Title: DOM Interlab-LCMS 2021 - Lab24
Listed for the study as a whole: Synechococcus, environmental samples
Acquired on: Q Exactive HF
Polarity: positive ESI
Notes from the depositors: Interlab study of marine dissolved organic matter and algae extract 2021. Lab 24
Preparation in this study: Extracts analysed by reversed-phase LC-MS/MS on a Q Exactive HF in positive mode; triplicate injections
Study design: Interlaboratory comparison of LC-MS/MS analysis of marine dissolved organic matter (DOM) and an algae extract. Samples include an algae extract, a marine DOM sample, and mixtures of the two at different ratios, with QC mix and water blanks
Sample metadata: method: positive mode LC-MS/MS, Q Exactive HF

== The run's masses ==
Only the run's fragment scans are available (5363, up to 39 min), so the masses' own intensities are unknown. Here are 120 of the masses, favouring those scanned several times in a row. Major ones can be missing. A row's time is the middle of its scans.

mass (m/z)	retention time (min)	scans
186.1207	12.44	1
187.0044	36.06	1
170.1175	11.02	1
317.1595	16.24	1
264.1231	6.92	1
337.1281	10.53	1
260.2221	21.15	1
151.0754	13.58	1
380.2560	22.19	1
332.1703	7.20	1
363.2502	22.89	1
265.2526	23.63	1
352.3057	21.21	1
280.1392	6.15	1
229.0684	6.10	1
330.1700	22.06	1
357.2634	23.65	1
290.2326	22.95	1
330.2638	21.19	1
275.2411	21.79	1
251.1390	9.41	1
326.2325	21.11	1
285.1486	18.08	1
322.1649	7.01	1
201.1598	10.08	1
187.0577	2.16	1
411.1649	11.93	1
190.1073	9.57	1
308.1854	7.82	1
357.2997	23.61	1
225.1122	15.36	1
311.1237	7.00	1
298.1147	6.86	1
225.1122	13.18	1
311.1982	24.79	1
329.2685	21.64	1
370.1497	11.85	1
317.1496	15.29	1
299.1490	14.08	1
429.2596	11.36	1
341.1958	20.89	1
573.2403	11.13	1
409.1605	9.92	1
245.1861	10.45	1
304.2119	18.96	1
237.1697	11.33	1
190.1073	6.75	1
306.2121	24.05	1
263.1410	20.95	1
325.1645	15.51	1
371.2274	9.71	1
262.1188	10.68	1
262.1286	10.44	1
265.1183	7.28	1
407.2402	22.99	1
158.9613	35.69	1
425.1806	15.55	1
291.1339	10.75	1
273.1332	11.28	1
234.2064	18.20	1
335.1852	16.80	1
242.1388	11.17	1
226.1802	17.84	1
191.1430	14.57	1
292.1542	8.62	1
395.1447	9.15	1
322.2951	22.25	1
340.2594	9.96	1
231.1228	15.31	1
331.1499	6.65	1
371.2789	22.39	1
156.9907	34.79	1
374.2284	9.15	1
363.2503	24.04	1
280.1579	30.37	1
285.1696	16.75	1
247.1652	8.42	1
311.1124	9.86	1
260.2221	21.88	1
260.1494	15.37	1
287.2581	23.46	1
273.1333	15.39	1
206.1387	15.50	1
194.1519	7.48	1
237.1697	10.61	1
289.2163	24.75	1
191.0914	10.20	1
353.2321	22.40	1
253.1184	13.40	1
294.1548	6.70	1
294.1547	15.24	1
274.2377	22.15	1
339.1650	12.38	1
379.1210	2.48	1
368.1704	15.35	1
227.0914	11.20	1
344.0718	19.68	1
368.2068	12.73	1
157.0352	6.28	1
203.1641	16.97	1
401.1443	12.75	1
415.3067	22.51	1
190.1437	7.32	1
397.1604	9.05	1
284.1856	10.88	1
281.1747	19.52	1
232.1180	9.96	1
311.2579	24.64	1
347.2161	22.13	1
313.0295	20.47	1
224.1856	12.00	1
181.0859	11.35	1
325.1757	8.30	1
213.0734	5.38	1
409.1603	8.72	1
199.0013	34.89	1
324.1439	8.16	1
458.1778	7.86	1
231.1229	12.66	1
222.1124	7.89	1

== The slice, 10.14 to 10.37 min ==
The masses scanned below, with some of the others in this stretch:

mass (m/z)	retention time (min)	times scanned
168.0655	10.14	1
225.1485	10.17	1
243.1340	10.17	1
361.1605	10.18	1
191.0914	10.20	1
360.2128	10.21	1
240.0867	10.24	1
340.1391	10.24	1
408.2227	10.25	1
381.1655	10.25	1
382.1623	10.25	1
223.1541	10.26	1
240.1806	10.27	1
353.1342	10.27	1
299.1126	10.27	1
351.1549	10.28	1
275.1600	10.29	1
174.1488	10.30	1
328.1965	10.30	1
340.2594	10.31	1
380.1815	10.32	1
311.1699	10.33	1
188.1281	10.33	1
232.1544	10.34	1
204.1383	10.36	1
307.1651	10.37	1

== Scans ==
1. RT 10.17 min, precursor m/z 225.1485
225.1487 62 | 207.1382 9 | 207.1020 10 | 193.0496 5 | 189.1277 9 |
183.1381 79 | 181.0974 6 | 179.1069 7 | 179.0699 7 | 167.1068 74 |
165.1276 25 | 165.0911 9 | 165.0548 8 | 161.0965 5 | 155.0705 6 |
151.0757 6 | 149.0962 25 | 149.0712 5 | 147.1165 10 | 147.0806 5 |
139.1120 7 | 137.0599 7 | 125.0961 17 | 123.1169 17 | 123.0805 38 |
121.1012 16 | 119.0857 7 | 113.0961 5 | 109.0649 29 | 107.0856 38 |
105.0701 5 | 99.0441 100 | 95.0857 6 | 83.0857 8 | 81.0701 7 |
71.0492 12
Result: The ion is C13H21O3+.
Peaks:
- 225.1487 = C13H21O3+ precursor
- 207.1382 = C13H19O2+ (loss of H2O)
- 189.1277 = C13H17O+ (loss of 2 H2O)
- 183.1381 = C11H19O2+ (loss of C2H2O)
- 179.1069 = C11H15O2+ (loss of C2H6O)
- 167.1068 = C10H15O2+ (loss of C3H6O)
- 165.1276 = C11H17O+ (loss of C2H4O2)
- 165.0911 = C10H13O2+ (loss of C3H8O)
- 161.0965 = C11H13O+
- 155.0705 = C8H11O3+ (loss of C5H10)
- 151.0757 = C9H11O2+ (loss of C4H10O)
- 149.0962 = C10H13O+ (loss of C3H8O2)
- 147.1165 = C11H15+ (loss of C2H6O3)
- 147.0806 = C10H11O+
- 139.1120 = C9H15O+ (loss of C4H6O2)
- 137.0599 = C8H9O2+ (loss of C5H12O)
- 125.0961 = C8H13O+ (loss of C5H8O2)
- 123.1169 = C9H15+ (loss of C4H6O3)
- 123.0805 = C8H11O+ (loss of C5H10O2)
- 121.1012 = C9H13+ (loss of C4H8O3)
- 119.0857 = C9H11+ (loss of C4H10O3)
- 113.0961 = C7H13O+ (loss of C6H8O2)
- 109.0649 = C7H9O+ (loss of C6H12O2)
- 107.0856 = C8H11+ (loss of C5H10O3)
- 105.0701 = C8H9+ (loss of C5H12O3)
- 99.0441 = C5H7O2+ (loss of C8H14O)
- 95.0857 = C7H11+ (loss of C6H10O3)
- 83.0857 = C6H11+ (loss of C7H10O3)
- 81.0701 = C6H9+ (loss of C7H12O3)
- 71.0492 = C4H7O+ (loss of C9H14O2)

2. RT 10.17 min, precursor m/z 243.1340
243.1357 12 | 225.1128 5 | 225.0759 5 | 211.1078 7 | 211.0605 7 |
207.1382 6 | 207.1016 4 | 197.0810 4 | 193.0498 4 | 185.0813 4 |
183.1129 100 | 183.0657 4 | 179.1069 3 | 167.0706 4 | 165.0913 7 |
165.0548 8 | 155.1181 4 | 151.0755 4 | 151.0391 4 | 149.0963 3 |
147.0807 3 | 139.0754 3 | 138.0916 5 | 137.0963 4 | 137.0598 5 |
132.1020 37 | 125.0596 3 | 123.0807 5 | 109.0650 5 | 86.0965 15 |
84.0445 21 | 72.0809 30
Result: Ion C11H19N2O4+, likely [M+H]+ of C11H18N2O4; structure open. Class: Carboxylic acids and derivatives.
Peaks:
- 243.1357 = C11H19N2O4+ precursor
- 211.1078 = C10H15N2O3+ (loss of CH4O)
- 197.0810 = C10H13O4+ (loss of CH6N2)
- 183.1129 = C9H15N2O2+ (loss of C2H4O2)
- 183.0657 = C9H11O4+ (loss of C2H8N2)
- 167.0706 = C9H11O3+ (loss of C2H8N2O)
- 165.0913 = C10H13O2+ (loss of CH6N2O2)
- 165.0548 = C9H9O3+
- 151.0755 = C9H11O2+ (loss of C2H8N2O2)
- 151.0391 = C8H7O3+
- 138.0916 = C8H12NO+ (loss of C3H7NO3)
- 137.0598 = C8H9O2+ (loss of C3H10N2O2)
- 132.1020 = C6H14NO2+ (loss of C5H5NO2)
- 123.0807 = C8H11O+ (loss of C3H8N2O3)
- 109.0650 = C7H9O+ (loss of C4H10N2O3)
- 86.0965 = C5H12N+ (loss of C6H7NO4)
- 84.0445 = C4H6NO+ (loss of C7H13NO3)
- 72.0809 = C4H10N+ (loss of C7H9NO4)

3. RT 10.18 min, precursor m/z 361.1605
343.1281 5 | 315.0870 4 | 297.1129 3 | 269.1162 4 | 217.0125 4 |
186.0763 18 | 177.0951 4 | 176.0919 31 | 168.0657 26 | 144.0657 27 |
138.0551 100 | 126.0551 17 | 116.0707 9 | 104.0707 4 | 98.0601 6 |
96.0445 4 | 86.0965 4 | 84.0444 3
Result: Tentative composition C15H25N2O8+.
Peaks:
- 186.0763 = C8H12NO4+ (loss of C7H13NO4)
- 176.0919 = C7H14NO4+ (loss of C8H11NO4)
- 168.0657 = C8H10NO3+ (loss of C7H15NO5)
- 144.0657 = C6H10NO3+
- 138.0551 = C7H8NO2+
- 126.0551 = C6H8NO2+
- 116.0707 = C5H10NO2+
- 104.0707 = C4H10NO2+
- 98.0601 = C5H8NO+
Chance of each structure:
- COC(=O)C(C)NC(=O)C(C)OC1C(O)C2COC(O2)C1NC(C)=O as [M+H]+ (in silico), p=0.09
- COC(=O)C(C)NC(=O)C(C)OC1C(O)C(CO)OC(O)C1NC(C)=O as [M+H-H2O]+ (in silico), p=0.04
- not listed, p=0.87

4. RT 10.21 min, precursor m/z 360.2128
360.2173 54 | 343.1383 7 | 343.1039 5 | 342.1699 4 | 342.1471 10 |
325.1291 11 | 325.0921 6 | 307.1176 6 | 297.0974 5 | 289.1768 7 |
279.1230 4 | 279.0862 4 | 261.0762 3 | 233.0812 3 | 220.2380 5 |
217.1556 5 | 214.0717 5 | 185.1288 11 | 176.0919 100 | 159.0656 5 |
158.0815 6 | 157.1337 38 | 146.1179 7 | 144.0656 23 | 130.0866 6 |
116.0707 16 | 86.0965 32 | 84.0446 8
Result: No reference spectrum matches. Ranked ion formulas (unconfirmed): C16H30N3O6+, score 0.42. Neutral losses: C8H13NO5 to 157.1337. Fragments with one fitting formula: 159.0656 C7H11O4+, 158.0815 C7H12NO3+, 157.1337 C8H17N2O+, 146.1179 C7H16NO2+, 144.0656 C6H10NO3+, 130.0866 C6H12NO2+, 116.0707 C5H10NO2+, 86.0965 C5H12N+, 84.0446 C4H6NO+.

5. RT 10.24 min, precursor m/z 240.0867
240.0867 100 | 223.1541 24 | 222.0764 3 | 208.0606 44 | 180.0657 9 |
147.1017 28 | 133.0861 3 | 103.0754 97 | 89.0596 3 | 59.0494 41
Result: The ion is C11H14NO5+.
Peaks:
- 240.0867 = C11H14NO5+ precursor
- 208.0606 = C10H10NO4+ (loss of CH4O)
- 180.0657 = C9H10NO3+ (loss of C2H4O2)
- 103.0754 = C5H11O2+ (loss of C6H3NO3)
- 59.0494 = C3H7O+ (loss of C8H7NO4)

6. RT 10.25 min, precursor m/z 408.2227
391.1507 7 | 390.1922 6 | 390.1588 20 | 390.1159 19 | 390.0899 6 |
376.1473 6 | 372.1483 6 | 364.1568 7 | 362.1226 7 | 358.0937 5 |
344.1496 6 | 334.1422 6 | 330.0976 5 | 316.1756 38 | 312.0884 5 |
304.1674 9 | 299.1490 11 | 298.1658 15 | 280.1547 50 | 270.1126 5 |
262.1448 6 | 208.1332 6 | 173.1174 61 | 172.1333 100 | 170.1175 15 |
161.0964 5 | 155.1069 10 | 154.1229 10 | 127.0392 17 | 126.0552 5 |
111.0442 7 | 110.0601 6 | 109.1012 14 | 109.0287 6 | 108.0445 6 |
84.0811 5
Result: Tentative composition C18H34NO9+.
Peaks:
- 316.1756 = C15H26NO6+ (loss of C3H8O3)
- 299.1490 = C15H23O6+
- 298.1658 = C15H24NO5+
- 280.1547 = C15H22NO4+
- 262.1448 = C15H20NO3+
- 208.1332 = C12H18NO2+
- 173.1174 = C9H17O3+
- 172.1333 = C9H18NO2+
- 170.1175 = C9H16NO2+
- 161.0964 = C11H13O+
- 155.1069 = C9H15O2+
- 154.1229 = C9H16NO+
- 127.0392 = C6H7O3+
- 126.0552 = C6H8NO2+
- 111.0442 = C6H7O2+
- 110.0601 = C6H8NO+
- 109.1012 = C8H13+
- 109.0287 = C6H5O2+
- 108.0445 = C6H6NO+
- 84.0811 = C5H10N+

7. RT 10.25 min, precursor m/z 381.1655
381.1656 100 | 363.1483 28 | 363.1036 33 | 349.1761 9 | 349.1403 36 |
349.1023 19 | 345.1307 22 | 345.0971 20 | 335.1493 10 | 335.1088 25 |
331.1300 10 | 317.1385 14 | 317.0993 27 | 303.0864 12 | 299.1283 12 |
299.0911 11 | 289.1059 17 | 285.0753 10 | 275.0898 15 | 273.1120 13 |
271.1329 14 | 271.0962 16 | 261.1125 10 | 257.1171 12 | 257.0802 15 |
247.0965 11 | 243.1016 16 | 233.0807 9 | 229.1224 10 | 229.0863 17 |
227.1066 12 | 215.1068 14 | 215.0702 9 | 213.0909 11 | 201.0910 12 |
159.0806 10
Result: Probably not a sample metabolite as such: calcium adduct ion, CaC12H32NO8Na+.

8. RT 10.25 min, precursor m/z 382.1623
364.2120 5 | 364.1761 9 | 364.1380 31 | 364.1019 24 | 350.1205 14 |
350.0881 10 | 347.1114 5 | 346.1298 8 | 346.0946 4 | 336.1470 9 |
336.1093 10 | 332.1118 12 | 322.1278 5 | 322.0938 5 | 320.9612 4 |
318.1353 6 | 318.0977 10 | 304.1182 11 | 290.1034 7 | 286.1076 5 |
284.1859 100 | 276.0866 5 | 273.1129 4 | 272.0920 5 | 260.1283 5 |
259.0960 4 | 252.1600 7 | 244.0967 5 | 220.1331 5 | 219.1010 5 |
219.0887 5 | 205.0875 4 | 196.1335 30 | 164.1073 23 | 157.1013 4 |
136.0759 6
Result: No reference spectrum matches. No confident formula. Neutral losses: H3PO4 to 284.1859. Fragments with one fitting formula: 164.1073 C10H14NO+, 136.0759 C8H10NO+.

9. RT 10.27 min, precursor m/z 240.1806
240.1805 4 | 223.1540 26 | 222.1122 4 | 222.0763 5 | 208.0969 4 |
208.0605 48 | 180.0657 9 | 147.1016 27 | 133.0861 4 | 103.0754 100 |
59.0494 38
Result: C10H22O5, seen as [M+NH4]+; assigned to Tetraglyme, COCCOCCOCCOCCOC. Class: Organooxygen compounds.
Peaks:
- 240.1805 = C10H26NO5+ precursor
- 223.1540 = C10H23O5+ (loss of NH3)
- 147.1016 = C7H15O3+
- 103.0754 = C5H11O2+
- 59.0494 = C3H7O+
Chance of each structure for C10H22O5 [M+NH4]+:
- Tetraglyme, COCCOCCOCCOCCOC, p=0.91
- not listed, p=0.09

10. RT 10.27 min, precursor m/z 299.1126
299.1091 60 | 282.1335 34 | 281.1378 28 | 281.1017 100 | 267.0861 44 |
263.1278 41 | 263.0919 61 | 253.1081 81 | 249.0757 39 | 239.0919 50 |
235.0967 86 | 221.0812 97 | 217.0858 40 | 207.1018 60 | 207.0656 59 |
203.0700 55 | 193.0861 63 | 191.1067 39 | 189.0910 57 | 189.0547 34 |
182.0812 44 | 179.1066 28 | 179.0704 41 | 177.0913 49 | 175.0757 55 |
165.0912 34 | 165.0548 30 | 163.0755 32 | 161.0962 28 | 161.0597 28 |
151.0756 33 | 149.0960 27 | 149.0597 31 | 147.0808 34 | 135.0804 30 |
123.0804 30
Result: Ion C14H19O7+, likely [M+H]+ of C14H18O7; structure open.
Peaks:
- 281.1017 = C14H17O6+ (loss of H2O)
- 267.0861 = C13H15O6+ (loss of CH4O)
- 263.0919 = C14H15O5+ (loss of 2 H2O)
- 253.1081 = C13H17O5+ (loss of CH2O2)
- 249.0757 = C13H13O5+
- 239.0919 = C12H15O5+ (loss of C2H4O2)
- 235.0967 = C13H15O4+ (loss of CH2O2 + H2O)
- 221.0812 = C12H13O4+ (loss of C2H6O3)
- 217.0858 = C13H13O3+
- 207.1018 = C12H15O3+ (loss of C2H4O4)
- 207.0656 = C11H11O4+ (loss of C3H8O3)
- 203.0700 = C12H11O3+
- 193.0861 = C11H13O3+ (loss of C3H6O4)
- 191.1067 = C12H15O2+ (loss of C2H4O5)
- 189.0910 = C12H13O2+ (loss of C2H6O5)
- 189.0547 = C11H9O3+
- 179.1066 = C11H15O2+ (loss of C3H4O5)
- 179.0704 = C10H11O3+ (loss of C4H8O4)
- 177.0913 = C11H13O2+ (loss of C3H6O5)
- 175.0757 = C11H11O2+ (loss of C3H8O5)
- 165.0912 = C10H13O2+ (loss of C4H6O5)
- 165.0548 = C9H9O3+ (loss of C5H10O4)
- 163.0755 = C10H11O2+ (loss of C4H8O5)
- 161.0962 = C11H13O+ (loss of C3H6O6)
- 161.0597 = C10H9O2+ (loss of C4H10O5)
- 151.0756 = C9H11O2+ (loss of C5H8O5)
- 149.0960 = C10H13O+ (loss of C4H6O6)
- 149.0597 = C9H9O2+ (loss of C5H10O5)
- 147.0808 = C10H11O+ (loss of C4H8O6)
- 135.0804 = C9H11O+ (loss of C5H8O6)
- 123.0804 = C8H11O+ (loss of C6H8O6)

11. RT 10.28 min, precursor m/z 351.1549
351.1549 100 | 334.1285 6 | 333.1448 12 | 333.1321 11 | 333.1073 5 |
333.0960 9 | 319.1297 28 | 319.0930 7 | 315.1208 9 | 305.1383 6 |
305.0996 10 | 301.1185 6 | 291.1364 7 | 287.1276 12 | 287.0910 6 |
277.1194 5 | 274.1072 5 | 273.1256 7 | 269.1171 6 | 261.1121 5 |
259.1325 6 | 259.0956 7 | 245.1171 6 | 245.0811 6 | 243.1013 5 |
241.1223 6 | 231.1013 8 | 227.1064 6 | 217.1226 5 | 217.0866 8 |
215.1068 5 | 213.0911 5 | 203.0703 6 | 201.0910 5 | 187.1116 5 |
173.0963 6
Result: The ion is C17H23N2O6+.
Peaks:
- 351.1549 = C17H23N2O6+ precursor
- 334.1285 = C17H20NO6+ (loss of NH3)
- 333.1448 = C17H21N2O5+ (loss of H2O)
- 319.1297 = C16H19N2O5+ (loss of CH4O)
- 301.1185 = C16H17N2O4+
- 287.0910 = C16H15O5+
- 277.1194 = C14H17N2O4+ (loss of C3H6O2)
- 274.1072 = C15H16NO4+ (loss of C2H7NO2)
- 261.1121 = C15H17O4+ (loss of C2H6N2O2)
- 259.1325 = C16H19O3+ (loss of CH4N2O3)
- 245.1171 = C15H17O3+ (loss of C2H6N2O3)
- 245.0811 = C14H13O4+ (loss of C3H10N2O2)
- 243.1013 = C15H15O3+ (loss of C2H8N2O3)
- 241.1223 = C16H17O2+ (loss of CH6N2O4)
- 231.1013 = C14H15O3+ (loss of C3H8N2O3)
- 227.1064 = C15H15O2+ (loss of C2H8N2O4)
- 217.1226 = C14H17O2+ (loss of C3H6N2O4)
- 217.0866 = C13H13O3+ (loss of C4H10N2O3)
- 215.1068 = C14H15O2+ (loss of C3H8N2O4)
- 213.0911 = C14H13O2+ (loss of C3H10N2O4)
- 203.0703 = C12H11O3+ (loss of C5H12N2O3)
- 201.0910 = C13H13O2+ (loss of C4H10N2O4)
- 187.1116 = C13H15O+ (loss of C4H8N2O5)
- 173.0963 = C12H13O+ (loss of C5H10N2O5)

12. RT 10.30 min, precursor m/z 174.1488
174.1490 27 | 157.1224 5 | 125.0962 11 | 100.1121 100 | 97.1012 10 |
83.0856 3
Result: Ion C9H20NO2+, likely [M+H]+ of C9H19NO2; structure open.
Peaks:
- 174.1490 = C9H20NO2+ precursor
- 157.1224 = C9H17O2+ (loss of NH3)
- 125.0962 = C8H13O+
- 100.1121 = C6H14N+ (loss of C3H6O2)
- 97.1012 = C7H13+ (loss of C2H7NO2)

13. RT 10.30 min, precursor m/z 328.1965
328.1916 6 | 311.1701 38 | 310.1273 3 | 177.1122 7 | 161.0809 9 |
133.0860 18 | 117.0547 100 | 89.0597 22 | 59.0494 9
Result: [M+NH4]+ of C13H26O8, probably COC(=O)COCCOCCOCCOCCOCCO. Class: Carboxylic acids and derivatives.
Peaks:
- 311.1701 = C13H27O8+ (loss of NH3)
- 177.1122 = C8H17O4+ (loss of C5H13NO4)
- 161.0809 = C7H13O4+
- 133.0860 = C6H13O3+ (loss of C7H17NO5)
- 117.0547 = C5H9O3+
- 89.0597 = C4H9O2+
- 59.0494 = C3H7O+
Chance of each structure for C13H26O8 [M+NH4]+:
- COC(=O)COCCOCCOCCOCCOCCO, p=0.72
- not listed, p=0.28

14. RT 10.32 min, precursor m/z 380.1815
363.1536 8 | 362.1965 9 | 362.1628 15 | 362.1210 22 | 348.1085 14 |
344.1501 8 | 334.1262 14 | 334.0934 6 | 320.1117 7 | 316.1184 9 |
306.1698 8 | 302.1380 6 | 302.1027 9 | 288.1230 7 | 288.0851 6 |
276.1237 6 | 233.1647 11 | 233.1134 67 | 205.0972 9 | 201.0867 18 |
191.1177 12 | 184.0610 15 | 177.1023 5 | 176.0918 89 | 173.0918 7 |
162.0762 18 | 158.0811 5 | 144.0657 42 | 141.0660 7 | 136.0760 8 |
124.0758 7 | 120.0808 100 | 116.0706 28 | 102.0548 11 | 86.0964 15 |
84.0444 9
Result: Ion C18H26N3O6+, likely [M+H]+ of C18H25N3O6; structure open.
Peaks:
- 316.1184 = C17H18NO5+
- 306.1698 = C17H24NO4+ (loss of CH2N2O2)
- 302.1380 = C17H20NO4+ (loss of CH6N2O2)
- 302.1027 = C16H16NO5+
- 288.1230 = C16H18NO4+ (loss of C2H8N2O2)
- 276.1237 = C15H18NO4+ (loss of C3H8N2O2)
- 233.1647 = C14H21N2O+ (loss of C4H5NO5)
- 233.1134 = C9H17N2O5+ (loss of C9H9NO)
- 205.0972 = C11H13N2O2+ (loss of C7H13NO4)
- 201.0867 = C8H13N2O4+ (loss of C10H13NO2)
- 191.1177 = C11H15N2O+ (loss of C7H11NO5)
- 184.0610 = C8H10NO4+ (loss of C10H16N2O2)
- 177.1023 = C10H13N2O+
- 176.0918 = C7H14NO4+
- 173.0918 = C7H13N2O3+
- 162.0762 = C6H12NO4+
- 158.0811 = C7H12NO3+
- 144.0657 = C6H10NO3+
- 141.0660 = C6H9N2O2+
- 136.0760 = C8H10NO+
- 124.0758 = C7H10NO+
- 120.0808 = C8H10N+
- 116.0706 = C5H10NO2+
- 102.0548 = C4H8NO2+
- 86.0964 = C5H12N+
- 84.0444 = C4H6NO+

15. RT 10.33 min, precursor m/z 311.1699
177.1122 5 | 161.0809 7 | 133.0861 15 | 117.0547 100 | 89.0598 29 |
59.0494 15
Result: Elutes with scan 13, and together they fit one molecule, C13H26O8, as [M+NH4]+ there and [M+H]+ here. The ion is then C13H27O8+.
Peaks:
- 177.1122 = C8H17O4+ (loss of C5H10O4)
- 161.0809 = C7H13O4+ (loss of C6H14O4)
- 133.0861 = C6H13O3+ (loss of C7H14O5)
- 117.0547 = C5H9O3+ (loss of C8H18O5)
- 89.0598 = C4H9O2+
- 59.0494 = C3H7O+

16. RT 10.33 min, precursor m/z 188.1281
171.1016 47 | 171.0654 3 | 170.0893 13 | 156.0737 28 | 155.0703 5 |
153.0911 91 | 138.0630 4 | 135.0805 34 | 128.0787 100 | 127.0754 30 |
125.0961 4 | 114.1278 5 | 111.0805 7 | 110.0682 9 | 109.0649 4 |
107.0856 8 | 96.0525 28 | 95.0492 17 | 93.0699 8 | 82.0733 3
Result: Ion C9H18NO3+, likely [M+NH4]+ of C9H14O3; structure open.
Peaks:
- 171.1016 = C9H15O3+ (loss of NH3)
- 153.0911 = C9H13O2+ (loss of H2O + NH3)
- 135.0805 = C9H11O+ (loss of 2 H2O + NH3)
- 127.0754 = C7H11O2+ (loss of C2H7NO)
- 111.0805 = C7H11O+ (loss of C2H7NO2)
- 107.0856 = C8H11+
- 95.0492 = C6H7O+
- 93.0699 = C7H9+

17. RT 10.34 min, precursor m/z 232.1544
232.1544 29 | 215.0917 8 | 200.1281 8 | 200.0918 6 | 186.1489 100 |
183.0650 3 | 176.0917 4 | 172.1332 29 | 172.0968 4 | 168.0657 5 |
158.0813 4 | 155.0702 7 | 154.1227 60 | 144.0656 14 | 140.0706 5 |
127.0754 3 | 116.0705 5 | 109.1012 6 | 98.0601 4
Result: The ion is C11H22NO4+. Class: Carboxylic acids and derivatives.
Peaks:
- 232.1544 = C11H22NO4+ precursor
- 200.1281 = C10H18NO3+ (loss of CH4O)
- 186.1489 = C10H20NO2+ (loss of CH2O2)
- 176.0917 = C7H14NO4+ (loss of C4H8)
- 172.1332 = C9H18NO2+ (loss of C2H4O2)
- 158.0813 = C7H12NO3+ (loss of C4H10O)
- 155.0702 = C8H11O3+
- 154.1227 = C9H16NO+ (loss of C2H6O3)
- 144.0656 = C6H10NO3+ (loss of C5H12O)
- 116.0705 = C5H10NO2+ (loss of C6H12O2)
- 109.1012 = C8H13+ (loss of C3H9NO4)

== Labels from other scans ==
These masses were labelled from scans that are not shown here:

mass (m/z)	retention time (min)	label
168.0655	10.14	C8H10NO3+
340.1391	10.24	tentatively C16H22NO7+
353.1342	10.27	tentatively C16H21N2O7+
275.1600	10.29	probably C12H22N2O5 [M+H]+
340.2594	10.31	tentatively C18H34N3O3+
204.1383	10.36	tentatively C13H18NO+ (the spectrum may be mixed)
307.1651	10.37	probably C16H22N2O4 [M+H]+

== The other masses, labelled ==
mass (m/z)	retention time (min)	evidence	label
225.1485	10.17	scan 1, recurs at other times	C13H21O3+ (perhaps background, or a peak's tail)
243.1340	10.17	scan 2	probably C11H18N2O4 [M+H]+
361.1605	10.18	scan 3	tentatively C15H25N2O8+
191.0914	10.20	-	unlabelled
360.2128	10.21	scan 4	unlabelled
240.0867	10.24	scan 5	C11H14NO5+
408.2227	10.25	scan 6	tentatively C18H34NO9+
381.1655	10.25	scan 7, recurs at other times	probably a calcium adduct ion (perhaps background, or a peak's tail)
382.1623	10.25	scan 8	unlabelled
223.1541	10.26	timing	probably [M+H]+ of the molecule that gives 240.1806 (Tetraglyme), usually a lab contaminant
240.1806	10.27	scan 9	Tetraglyme, C10H22O5 [M+NH4]+, usually a lab contaminant
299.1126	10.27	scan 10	probably C14H18O7 [M+H]+
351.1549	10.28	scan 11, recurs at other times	C17H23N2O6+ (perhaps background, or a peak's tail)
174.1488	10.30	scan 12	probably C9H19NO2 [M+H]+
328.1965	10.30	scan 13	likely COC(=O)COCCOCCOCCOCCOCCO, C13H26O8 [M+NH4]+, usually a lab contaminant
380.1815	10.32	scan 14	probably C18H25N3O6 [M+H]+
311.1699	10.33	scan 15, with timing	probably [M+H]+ of the molecule that gives 328.1965 (likely COC(=O)COCCOCCOCCOCCOCCO), usually a lab contaminant
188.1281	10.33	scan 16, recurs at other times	probably C9H14O3 [M+NH4]+ (perhaps background, or a peak's tail)
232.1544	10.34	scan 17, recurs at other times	C11H22NO4+ (perhaps background, or a peak's tail)

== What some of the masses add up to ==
- At 10.27 min, 2 masses probably come from one molecule, Tetraglyme (C10H22O5), usually a lab contaminant: 240.1806 [M+NH4]+ and 223.1541 [M+H]+.
- At 10.30 min, 2 masses probably come from one molecule, likely COC(=O)COCCOCCOCCOCCOCCO (C13H26O8), usually a lab contaminant: 328.1965 [M+NH4]+ and 311.1699 [M+H]+.